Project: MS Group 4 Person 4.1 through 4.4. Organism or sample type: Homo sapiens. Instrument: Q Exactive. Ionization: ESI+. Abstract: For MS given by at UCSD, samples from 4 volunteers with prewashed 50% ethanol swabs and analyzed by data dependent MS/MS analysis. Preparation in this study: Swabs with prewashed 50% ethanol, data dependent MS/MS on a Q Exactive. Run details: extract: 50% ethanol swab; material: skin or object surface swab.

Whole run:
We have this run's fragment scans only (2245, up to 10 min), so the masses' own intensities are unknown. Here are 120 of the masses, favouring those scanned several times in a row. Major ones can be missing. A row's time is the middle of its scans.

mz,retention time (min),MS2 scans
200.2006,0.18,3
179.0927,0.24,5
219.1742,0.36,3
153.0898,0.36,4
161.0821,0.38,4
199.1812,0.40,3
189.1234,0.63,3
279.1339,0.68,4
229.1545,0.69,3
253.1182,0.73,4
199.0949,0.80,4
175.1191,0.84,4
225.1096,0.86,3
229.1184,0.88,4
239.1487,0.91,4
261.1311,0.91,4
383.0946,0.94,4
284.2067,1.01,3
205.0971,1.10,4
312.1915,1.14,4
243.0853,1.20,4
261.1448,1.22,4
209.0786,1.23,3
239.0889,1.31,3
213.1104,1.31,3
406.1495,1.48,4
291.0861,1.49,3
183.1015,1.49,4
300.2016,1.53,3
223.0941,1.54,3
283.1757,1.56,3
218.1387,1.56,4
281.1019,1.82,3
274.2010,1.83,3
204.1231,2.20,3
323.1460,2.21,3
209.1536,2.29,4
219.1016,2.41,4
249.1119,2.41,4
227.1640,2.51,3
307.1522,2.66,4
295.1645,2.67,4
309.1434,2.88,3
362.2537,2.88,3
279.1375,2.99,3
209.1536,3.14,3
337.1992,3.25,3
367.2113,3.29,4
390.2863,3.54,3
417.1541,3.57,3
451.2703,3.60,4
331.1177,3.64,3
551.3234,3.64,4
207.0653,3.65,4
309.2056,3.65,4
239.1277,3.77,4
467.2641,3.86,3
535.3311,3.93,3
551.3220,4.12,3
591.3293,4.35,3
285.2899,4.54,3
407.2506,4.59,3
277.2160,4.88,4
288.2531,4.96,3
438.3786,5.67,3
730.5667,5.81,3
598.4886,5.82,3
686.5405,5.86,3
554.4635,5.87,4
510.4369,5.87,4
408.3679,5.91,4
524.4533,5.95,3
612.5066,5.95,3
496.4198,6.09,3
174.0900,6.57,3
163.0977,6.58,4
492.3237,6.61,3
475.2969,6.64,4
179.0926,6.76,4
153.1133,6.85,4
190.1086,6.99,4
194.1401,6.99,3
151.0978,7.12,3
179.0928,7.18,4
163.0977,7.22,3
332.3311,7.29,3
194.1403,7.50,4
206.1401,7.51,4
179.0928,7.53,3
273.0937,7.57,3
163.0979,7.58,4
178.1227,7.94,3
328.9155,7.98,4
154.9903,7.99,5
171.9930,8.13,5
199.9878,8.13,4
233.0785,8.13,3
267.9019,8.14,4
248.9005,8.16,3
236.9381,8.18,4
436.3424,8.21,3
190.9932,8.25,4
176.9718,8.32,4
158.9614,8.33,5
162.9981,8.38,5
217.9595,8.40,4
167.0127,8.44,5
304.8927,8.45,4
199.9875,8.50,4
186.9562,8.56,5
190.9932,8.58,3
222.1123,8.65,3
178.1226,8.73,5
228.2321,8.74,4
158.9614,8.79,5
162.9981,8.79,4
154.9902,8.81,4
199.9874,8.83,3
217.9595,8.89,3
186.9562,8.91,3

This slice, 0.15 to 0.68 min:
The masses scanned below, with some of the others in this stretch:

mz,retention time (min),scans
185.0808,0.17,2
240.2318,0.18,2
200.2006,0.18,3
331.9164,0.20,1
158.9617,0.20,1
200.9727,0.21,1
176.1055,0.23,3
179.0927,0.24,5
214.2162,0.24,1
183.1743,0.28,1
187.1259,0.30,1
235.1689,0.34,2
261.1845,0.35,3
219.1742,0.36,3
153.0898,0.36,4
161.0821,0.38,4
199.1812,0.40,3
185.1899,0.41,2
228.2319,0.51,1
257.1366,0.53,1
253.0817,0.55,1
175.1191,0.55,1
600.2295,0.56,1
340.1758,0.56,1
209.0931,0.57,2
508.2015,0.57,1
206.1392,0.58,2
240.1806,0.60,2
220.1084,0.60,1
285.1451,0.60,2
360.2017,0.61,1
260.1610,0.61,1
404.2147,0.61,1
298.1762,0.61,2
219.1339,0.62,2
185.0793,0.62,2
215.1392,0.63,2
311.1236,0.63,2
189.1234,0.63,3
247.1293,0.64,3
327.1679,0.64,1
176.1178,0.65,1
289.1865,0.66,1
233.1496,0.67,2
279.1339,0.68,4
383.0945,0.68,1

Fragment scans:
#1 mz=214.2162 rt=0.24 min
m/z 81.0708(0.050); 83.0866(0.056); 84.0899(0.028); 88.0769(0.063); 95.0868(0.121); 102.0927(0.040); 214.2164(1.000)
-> Tentative composition C13H28NO+. The call may need more than this one scan.

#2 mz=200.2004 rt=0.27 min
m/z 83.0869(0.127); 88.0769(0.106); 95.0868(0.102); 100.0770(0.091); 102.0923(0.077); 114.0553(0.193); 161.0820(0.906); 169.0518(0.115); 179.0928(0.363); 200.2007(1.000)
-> The ion is C12H26NO+. A better scan would help confirm this. Much of the strong signal is not assigned to this ion.

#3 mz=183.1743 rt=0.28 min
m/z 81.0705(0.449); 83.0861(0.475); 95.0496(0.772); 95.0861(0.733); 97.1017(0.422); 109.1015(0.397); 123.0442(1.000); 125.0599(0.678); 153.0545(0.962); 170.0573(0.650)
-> Likely formula C12H22O ([M+H]+, ion C12H23O+). Much of the strong signal is not assigned to this ion.

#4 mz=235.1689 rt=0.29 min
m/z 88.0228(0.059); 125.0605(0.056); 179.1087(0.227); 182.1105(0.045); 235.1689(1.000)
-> Likely formula C15H22O2 ([M+H]+, ion C15H23O2+).

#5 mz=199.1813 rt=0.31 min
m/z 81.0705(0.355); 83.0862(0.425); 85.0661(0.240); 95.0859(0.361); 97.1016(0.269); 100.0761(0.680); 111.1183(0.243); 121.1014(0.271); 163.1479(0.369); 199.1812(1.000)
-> Tentative composition C11H23N2O+. The call may need more than this one scan.

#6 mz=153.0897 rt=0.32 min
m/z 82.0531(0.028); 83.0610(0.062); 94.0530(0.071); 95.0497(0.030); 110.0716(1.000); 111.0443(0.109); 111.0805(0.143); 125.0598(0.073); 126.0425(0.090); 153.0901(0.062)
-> Likely formula C9H12O2 ([M+H]+, ion C9H13O2+).

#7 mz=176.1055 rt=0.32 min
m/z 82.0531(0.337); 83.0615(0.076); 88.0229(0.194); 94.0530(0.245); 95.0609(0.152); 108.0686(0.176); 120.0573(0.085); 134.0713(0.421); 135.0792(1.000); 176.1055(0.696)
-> Tentative composition C9H15NNaO+. Another ion of the same compound would help confirm this.

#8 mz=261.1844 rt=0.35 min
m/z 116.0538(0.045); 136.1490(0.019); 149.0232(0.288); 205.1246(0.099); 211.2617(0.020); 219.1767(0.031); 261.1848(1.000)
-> Tentative composition C17H25O2+. The call may need more than this one scan.

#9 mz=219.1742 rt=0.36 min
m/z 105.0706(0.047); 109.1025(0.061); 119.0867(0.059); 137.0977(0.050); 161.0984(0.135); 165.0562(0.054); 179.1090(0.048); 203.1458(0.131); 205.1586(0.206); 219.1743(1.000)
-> Tentative composition C15H23O+.

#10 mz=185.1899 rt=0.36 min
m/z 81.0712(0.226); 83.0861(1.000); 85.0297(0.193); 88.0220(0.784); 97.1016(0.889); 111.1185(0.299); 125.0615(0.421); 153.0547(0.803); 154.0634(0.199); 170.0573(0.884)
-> Likely formula C12H24O ([M+H]+, ion C12H25O+). Much of the strong signal is not assigned to this ion.

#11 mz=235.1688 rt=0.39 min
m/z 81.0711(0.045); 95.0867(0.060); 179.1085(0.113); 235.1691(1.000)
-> Tentative composition C15H23O2+.

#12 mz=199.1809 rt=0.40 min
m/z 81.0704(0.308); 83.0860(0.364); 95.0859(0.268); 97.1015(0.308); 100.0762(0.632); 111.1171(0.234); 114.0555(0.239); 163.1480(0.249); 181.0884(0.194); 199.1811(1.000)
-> Tentative composition C11H23N2O+. The call may need more than this one scan.
Peaks:
  81.0704: C6H9+
  83.0860: C6H11+
  95.0859: C7H11+
  97.1015: C7H13+
  100.0762: C5H10NO+ (loss of C6H13N)
  111.1171: C8H15+ (loss of C3H8N2O)
  199.1811: precursor

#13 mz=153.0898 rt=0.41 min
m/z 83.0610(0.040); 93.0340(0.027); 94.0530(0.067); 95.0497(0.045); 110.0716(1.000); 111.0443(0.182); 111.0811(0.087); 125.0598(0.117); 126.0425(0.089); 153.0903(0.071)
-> Likely formula C9H12O2 ([M+H]+, ion C9H13O2+).

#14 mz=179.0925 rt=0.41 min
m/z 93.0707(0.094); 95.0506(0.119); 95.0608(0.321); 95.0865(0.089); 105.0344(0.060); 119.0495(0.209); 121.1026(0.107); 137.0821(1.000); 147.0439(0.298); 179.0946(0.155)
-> Tentative composition C8H11N4O+. A better scan would help confirm this.
Peaks:
  95.0608: C5H7N2+ (loss of C3H4N2O)
  137.0821: C6H9N4+ (loss of C2H2O)
  179.0946: precursor

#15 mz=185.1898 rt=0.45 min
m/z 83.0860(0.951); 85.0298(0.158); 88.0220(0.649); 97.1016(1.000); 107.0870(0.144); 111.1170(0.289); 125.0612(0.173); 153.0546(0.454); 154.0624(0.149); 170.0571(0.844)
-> Likely formula C12H24O ([M+H]+, ion C12H25O+). Much of the strong signal is not assigned to this ion.

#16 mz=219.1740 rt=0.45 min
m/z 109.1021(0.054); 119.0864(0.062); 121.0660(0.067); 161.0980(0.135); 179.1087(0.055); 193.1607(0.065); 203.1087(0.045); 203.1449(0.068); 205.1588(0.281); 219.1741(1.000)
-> Tentative composition C15H23O+.

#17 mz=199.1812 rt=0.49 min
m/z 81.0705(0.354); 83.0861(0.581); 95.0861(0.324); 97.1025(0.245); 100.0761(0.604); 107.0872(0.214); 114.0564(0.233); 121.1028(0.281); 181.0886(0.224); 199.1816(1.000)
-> Tentative composition C11H23N2O+. The call may need more than this one scan.

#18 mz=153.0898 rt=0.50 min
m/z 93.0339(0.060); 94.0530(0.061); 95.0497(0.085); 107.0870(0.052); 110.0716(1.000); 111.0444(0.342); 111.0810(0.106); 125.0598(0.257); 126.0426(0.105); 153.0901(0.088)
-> Likely formula C9H12O2 ([M+H]+, ion C9H13O2+).

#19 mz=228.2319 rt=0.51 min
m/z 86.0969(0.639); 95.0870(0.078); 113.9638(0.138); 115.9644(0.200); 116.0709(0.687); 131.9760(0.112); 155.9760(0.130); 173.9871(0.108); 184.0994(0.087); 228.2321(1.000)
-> Reads as inorganic or metal-containing ion. A better scan would help confirm this.

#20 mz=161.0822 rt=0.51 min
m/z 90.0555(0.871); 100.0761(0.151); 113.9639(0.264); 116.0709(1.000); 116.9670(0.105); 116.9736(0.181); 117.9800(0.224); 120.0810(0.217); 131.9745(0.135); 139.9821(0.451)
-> Reads as inorganic or metal-containing ion. A better scan would help confirm this.

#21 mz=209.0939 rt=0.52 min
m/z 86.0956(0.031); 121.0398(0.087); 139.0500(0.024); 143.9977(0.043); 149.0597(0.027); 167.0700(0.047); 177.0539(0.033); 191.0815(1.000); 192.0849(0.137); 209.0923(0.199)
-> Reads as calcium adduct ion (CaC7H18N2ONa+).

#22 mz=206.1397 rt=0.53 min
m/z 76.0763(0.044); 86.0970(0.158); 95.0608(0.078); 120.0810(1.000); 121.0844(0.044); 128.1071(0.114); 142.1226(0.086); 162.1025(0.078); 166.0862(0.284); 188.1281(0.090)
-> Tentatively Dexpanthenol, CC(C)(CO)C(O)C(=O)NCCCO or a related isomer (C9H19NO4, [M+H]+). A better scan would help confirm this.
Peaks:
  76.0763: C3H10NO+
  86.0970: C5H12N+
  120.0810: C8H10N+
  128.1071: C7H14NO+ (loss of C2H6O3)
  142.1226: C8H16NO+ (loss of CH2O2 + H2O)
  188.1281: C9H18NO3+ (loss of H2O)
Possible structures for C9H19NO4 [M+H]+ (probability):
  Dexpanthenol, CC(C)(CO)C(O)C(=O)NCCCO (0.47)
  other (0.53)

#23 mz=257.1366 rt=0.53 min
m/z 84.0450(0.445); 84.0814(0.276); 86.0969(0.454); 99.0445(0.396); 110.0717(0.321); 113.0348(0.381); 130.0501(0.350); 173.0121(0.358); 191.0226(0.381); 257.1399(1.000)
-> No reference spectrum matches. Formula: undetermined. Fragments with one fitting formula: 86.0969 C5H12N+, 84.0814 C5H10N+, 84.0450 C4H6NO+.

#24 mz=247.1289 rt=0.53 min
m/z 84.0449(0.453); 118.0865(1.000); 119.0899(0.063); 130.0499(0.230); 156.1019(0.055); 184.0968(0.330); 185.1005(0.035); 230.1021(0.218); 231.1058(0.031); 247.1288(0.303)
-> [M+H]+ of C10H18N2O5, probably gamma-glutamylvaline, CC(C)C(NC(=O)CCC(N)C(=O)O)C(=O)O. Likely class: Carboxylic acids and derivatives.
Peaks:
  84.0449: C4H6NO+
  118.0865: C5H12NO2+ (piece *NC(C(=O)O)C(C)C)
  130.0499: C5H8NO3+ (piece *C(=O)CCC(N)C(=O)O)
  156.1019: C8H14NO2+ (loss of C2H5NO3)
  184.0968: C9H14NO3+ (loss of CH5NO2)
  230.1021: C10H16NO5+ (loss of NH3)
  247.1288: precursor
Possible structures for C10H18N2O5 [M+H]+ (probability):
  gamma-glutamylvaline, CC(C)C(NC(=O)CCC(N)C(=O)O)C(=O)O (0.72)
  2-amino-5-[[(1S)-1-carboxybutyl]amino]-5-oxopentanoic acid, CCCC(NC(=O)CCC(N)C(=O)O)C(=O)O (0.08)
  other (0.20)

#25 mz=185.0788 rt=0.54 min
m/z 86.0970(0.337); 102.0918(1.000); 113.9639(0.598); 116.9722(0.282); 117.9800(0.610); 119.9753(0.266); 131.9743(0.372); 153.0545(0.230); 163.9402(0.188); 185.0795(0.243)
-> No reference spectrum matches. Formula: undetermined.

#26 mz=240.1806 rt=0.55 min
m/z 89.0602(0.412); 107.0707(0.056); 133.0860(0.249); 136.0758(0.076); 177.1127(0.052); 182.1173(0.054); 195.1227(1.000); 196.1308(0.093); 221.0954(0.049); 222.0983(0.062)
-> Likely formula C10H22O5 ([M+NH4]+, ion C10H26NO5+). A better scan would help confirm this.
Peaks:
  89.0602: C4H9O2+
  107.0707: C4H11O3+
  177.1127: C8H17O4+
  195.1227: C8H19O5+ (loss of C2H7N)
Possible structures for C10H22O5 [M+NH4]+ (probability):
  3,6,9,12-Tetraoxatetradecan-1-ol, CCOCCOCCOCCOCCO (0.27)
  other (0.73)

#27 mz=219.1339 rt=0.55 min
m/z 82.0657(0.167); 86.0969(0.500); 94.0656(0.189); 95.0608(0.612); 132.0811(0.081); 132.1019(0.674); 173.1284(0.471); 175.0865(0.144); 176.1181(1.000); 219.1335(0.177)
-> The ion is C9H19N2O4+. Likely class: Carboxylic acids and derivatives.
Peaks:
  82.0657: C5H8N+
  86.0969: C5H12N+
  94.0656: C6H8N+
  95.0608: C5H7N2+
  132.1019: C6H14NO2+ (loss of C3H5NO2)
  173.1284: C8H17N2O2+ (loss of CH2O2)
  219.1335: precursor

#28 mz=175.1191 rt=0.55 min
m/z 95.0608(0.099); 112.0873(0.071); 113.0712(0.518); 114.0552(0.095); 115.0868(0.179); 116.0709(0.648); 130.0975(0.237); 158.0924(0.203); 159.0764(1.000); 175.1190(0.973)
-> The ion is C6H15N4O2+.
Peaks:
  95.0608: C5H7N2+
  112.0873: C5H10N3+ (loss of CH5NO2)
  113.0712: C5H9N2O+ (loss of CH6N2O)
  114.0552: C5H8NO2+ (loss of CH7N3)
  115.0868: C5H11N2O+ (loss of CH4N2O)
  116.0709: C5H10NO2+ (loss of CH5N3)
  130.0975: C5H12N3O+ (loss of CH3NO)
  158.0924: C6H12N3O2+ (loss of NH3)
  175.1190: precursor

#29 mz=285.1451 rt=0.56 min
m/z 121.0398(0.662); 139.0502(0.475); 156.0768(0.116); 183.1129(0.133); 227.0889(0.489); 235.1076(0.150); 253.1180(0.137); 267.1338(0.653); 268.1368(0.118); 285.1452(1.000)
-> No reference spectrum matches. Formula: undetermined. Losses from the precursor: H2O to 267.1338, CH4O to 253.1180. Fragments with one fitting formula: 139.0502 C6H7N2O2+.

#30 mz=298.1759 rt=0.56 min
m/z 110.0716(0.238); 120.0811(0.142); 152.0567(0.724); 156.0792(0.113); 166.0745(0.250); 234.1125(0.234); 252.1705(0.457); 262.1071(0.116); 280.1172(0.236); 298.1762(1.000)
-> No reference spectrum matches. Formula: undetermined. Losses from the precursor: CH2O2 to 252.1705. Fragments with one fitting formula: 120.0811 C8H10N+.

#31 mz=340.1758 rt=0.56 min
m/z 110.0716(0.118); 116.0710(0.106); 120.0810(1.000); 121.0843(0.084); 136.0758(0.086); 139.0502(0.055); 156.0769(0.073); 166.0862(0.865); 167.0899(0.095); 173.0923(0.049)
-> Tentative composition C17H26NO6+.
Peaks:
  116.0710: C5H10NO2+
  120.0810: C8H10N+
  136.0758: C8H10NO+
  166.0862: C9H12NO2+

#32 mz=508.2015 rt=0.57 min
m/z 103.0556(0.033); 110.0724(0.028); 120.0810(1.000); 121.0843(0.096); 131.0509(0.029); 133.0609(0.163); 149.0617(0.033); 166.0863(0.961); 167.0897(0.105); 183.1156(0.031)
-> Tentative composition C21H34NO13+. Another ion of the same compound would help confirm this.
Peaks:
  120.0810: C8H10N+
  166.0863: C9H12NO2+

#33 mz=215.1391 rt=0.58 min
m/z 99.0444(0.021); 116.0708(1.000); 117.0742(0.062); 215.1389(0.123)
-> Likely formula C10H18N2O3 ([M+H]+, ion C10H19N2O3+). Likely class: Carboxylic acids and derivatives.
Peaks:
  116.0708: C5H10NO2+ (loss of C5H9NO)
  215.1389: precursor

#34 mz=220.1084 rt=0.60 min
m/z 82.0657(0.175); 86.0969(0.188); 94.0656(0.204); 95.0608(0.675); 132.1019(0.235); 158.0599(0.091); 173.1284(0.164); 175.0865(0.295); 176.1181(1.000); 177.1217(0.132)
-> Likely formula C11H13N3O2 ([M+H]+, ion C11H14N3O2+).
Peaks:
  82.0657: C5H8N+
  94.0656: C6H8N+
  95.0608: C5H7N2+
  158.0599: C10H8NO+ (loss of CH6N2O)
  175.0865: C10H11N2O+ (loss of CH3NO)
  176.1181: C10H14N3+ (loss of CO2)

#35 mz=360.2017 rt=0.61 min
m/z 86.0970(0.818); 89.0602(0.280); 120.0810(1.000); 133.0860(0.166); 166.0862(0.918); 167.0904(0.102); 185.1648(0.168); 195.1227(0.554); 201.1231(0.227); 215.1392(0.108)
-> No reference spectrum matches. Formula: undetermined. Fragments with one fitting formula: 133.0860 C6H13O3+, 120.0810 C8H10N+, 89.0602 C4H9O2+, 86.0970 C5H12N+.

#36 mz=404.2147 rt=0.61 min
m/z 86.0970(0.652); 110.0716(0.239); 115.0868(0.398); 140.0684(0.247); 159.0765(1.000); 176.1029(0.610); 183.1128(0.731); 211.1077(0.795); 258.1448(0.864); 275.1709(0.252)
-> Tentatively CC(C)C(NC(=O)C(N)CCC(=O)O)C(=O)NC(CCCNC(N)=O)C(=O)O or a related isomer (C16H29N5O7, [M+H]+).
Peaks:
  86.0970: C5H12N+
  110.0716: C5H8N3+
  115.0868: C5H11N2O+
  140.0684: C5H8N4O+•
  159.0765: C6H11N2O3+
  176.1029: C6H14N3O3+
  183.1128: C9H15N2O2+
  211.1077: C10H15N2O3+
  258.1448: C11H20N3O4+
  275.1709: C11H23N4O4+

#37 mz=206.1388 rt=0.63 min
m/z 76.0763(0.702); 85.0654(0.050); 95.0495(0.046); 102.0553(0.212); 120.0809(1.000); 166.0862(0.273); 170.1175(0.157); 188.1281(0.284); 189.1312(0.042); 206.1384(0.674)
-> [M+H]+ of C9H19NO4, probably Dexpanthenol, CC(C)(CO)C(O)C(=O)NCCCO.
Peaks:
  76.0763: C3H10NO+
  85.0654: C5H9O+
  95.0495: C6H7O+
  102.0553: C4H8NO2+ (piece *C(=O)NCCCO)
  120.0809: C8H10N+
  170.1175: C9H16NO2+ (loss of 2 H2O)
  188.1281: C9H18NO3+ (loss of H2O)
  206.1384: precursor
Possible structures for C9H19NO4 [M+H]+ (probability):
  Dexpanthenol, CC(C)(CO)C(O)C(=O)NCCCO (0.73)
  other (0.27)

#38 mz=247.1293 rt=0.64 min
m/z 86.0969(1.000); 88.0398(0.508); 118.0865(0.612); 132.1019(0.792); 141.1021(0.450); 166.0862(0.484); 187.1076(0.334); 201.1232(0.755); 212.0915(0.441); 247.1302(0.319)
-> Likely formula C10H18N2O5 ([M+H]+, ion C10H19N2O5+). Likely class: Carboxylic acids and derivatives.
Peaks:
  86.0969: C5H12N+
  88.0398: C3H6NO2+
  118.0865: C5H12NO2+
  132.1019: C6H14NO2+
  141.1021: C7H13N2O+
  166.0862: C9H12NO2+
  187.1076: C8H15N2O3+ (loss of C2H4O2)
  201.1232: C9H17N2O3+ (loss of CH2O2)
  212.0915: C10H14NO4+ (loss of H2O + NH3)
  247.1302: precursor

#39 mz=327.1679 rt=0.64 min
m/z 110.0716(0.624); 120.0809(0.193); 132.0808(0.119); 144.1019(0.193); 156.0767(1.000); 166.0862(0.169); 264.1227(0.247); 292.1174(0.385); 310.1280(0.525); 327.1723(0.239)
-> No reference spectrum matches. Formula: undetermined. Fragments with one fitting formula: 156.0767 C6H10N3O2+, 144.1019 C7H14NO2+, 132.0808 C9H10N+, 120.0809 C8H10N+.

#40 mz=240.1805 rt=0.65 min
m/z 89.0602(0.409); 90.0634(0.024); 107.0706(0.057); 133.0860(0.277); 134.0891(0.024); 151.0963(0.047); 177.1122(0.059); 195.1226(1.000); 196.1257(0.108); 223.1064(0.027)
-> [M+NH4]+ of C10H22O5, probably 3,6,9,12-Tetraoxatetradecan-1-ol, CCOCCOCCOCCOCCO. Likely class: Organooxygen compounds.
Peaks:
  89.0602: C4H9O2+
  107.0706: C4H11O3+ (piece *OCCOCCO)
  151.0963: C6H15O4+ (piece *OCCOCCOCCO)
  177.1122: C8H17O4+
  195.1226: C8H19O5+ (loss of C2H7N)
Possible structures for C10H22O5 [M+NH4]+ (probability):
  3,6,9,12-Tetraoxatetradecan-1-ol, CCOCCOCCOCCOCCO (0.72)
  other (0.28)

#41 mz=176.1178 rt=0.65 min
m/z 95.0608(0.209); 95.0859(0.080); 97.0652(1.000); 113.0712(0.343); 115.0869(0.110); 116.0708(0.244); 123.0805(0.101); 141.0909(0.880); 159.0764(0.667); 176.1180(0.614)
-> Tentative composition C10H14N3+. The call may need more than this one scan. Much of the strong signal is not assigned to this ion.

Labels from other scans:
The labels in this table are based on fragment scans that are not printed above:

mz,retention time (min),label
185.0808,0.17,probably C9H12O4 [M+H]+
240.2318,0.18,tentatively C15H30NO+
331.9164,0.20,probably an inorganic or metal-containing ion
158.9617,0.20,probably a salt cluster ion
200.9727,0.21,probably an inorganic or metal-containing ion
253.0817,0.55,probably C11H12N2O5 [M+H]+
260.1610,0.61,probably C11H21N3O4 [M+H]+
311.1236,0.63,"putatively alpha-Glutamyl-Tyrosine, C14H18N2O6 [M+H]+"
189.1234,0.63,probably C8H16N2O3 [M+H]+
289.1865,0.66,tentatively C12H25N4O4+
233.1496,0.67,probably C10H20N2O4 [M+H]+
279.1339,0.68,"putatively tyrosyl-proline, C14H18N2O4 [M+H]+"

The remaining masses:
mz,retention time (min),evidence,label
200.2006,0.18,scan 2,probably C12H26NO+ (the spectrum may be mixed)
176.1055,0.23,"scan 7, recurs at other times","tentatively C9H15NNaO+ (perhaps background, or a peak's tail)"
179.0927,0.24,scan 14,tentatively C8H11N4O+
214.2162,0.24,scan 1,tentatively C13H28NO+
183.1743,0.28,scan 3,probably C12H22O [M+H]+ (the spectrum may be mixed)
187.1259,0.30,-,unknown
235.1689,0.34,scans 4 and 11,probably C15H22O2 [M+H]+
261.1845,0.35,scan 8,tentatively C17H25O2+
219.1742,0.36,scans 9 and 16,tentatively C15H23O+
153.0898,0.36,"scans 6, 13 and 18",probably C9H12O2 [M+H]+
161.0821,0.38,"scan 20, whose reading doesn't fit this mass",unknown
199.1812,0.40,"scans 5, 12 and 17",tentatively C11H23N2O+
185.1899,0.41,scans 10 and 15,probably C12H24O [M+H]+ (the spectrum may be mixed)
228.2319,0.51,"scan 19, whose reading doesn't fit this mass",unknown
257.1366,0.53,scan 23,unknown
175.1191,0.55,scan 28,C6H15N4O2+
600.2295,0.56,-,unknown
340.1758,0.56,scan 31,tentatively C17H26NO6+
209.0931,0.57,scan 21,probably a calcium adduct ion
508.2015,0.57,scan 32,tentatively C21H34NO13+
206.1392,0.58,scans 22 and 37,"likely Dexpanthenol, C9H19NO4 [M+H]+"
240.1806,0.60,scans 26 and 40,"likely 3,6,9,12-Tetraoxatetradecan-1-ol, C10H22O5 [M+NH4]+, usually a lab contaminant"
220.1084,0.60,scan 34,probably C11H13N3O2 [M+H]+
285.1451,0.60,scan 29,unknown
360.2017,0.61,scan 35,unknown
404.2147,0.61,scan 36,"tentatively CC(C)C(NC(=O)C(N)CCC(=O)O)C(=O)NC(CCCNC(N)=O)C(=O)O or an isomer, C16H29N5O7 [M+H]+"
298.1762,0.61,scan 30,unknown
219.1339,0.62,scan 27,C9H19N2O4+
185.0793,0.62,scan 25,unknown
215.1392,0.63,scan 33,probably C10H18N2O3 [M+H]+
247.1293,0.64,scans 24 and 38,"likely gamma-glutamylvaline, C10H18N2O5 [M+H]+"
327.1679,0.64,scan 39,unknown
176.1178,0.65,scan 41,tentatively C10H14N3+ (the spectrum may be mixed)
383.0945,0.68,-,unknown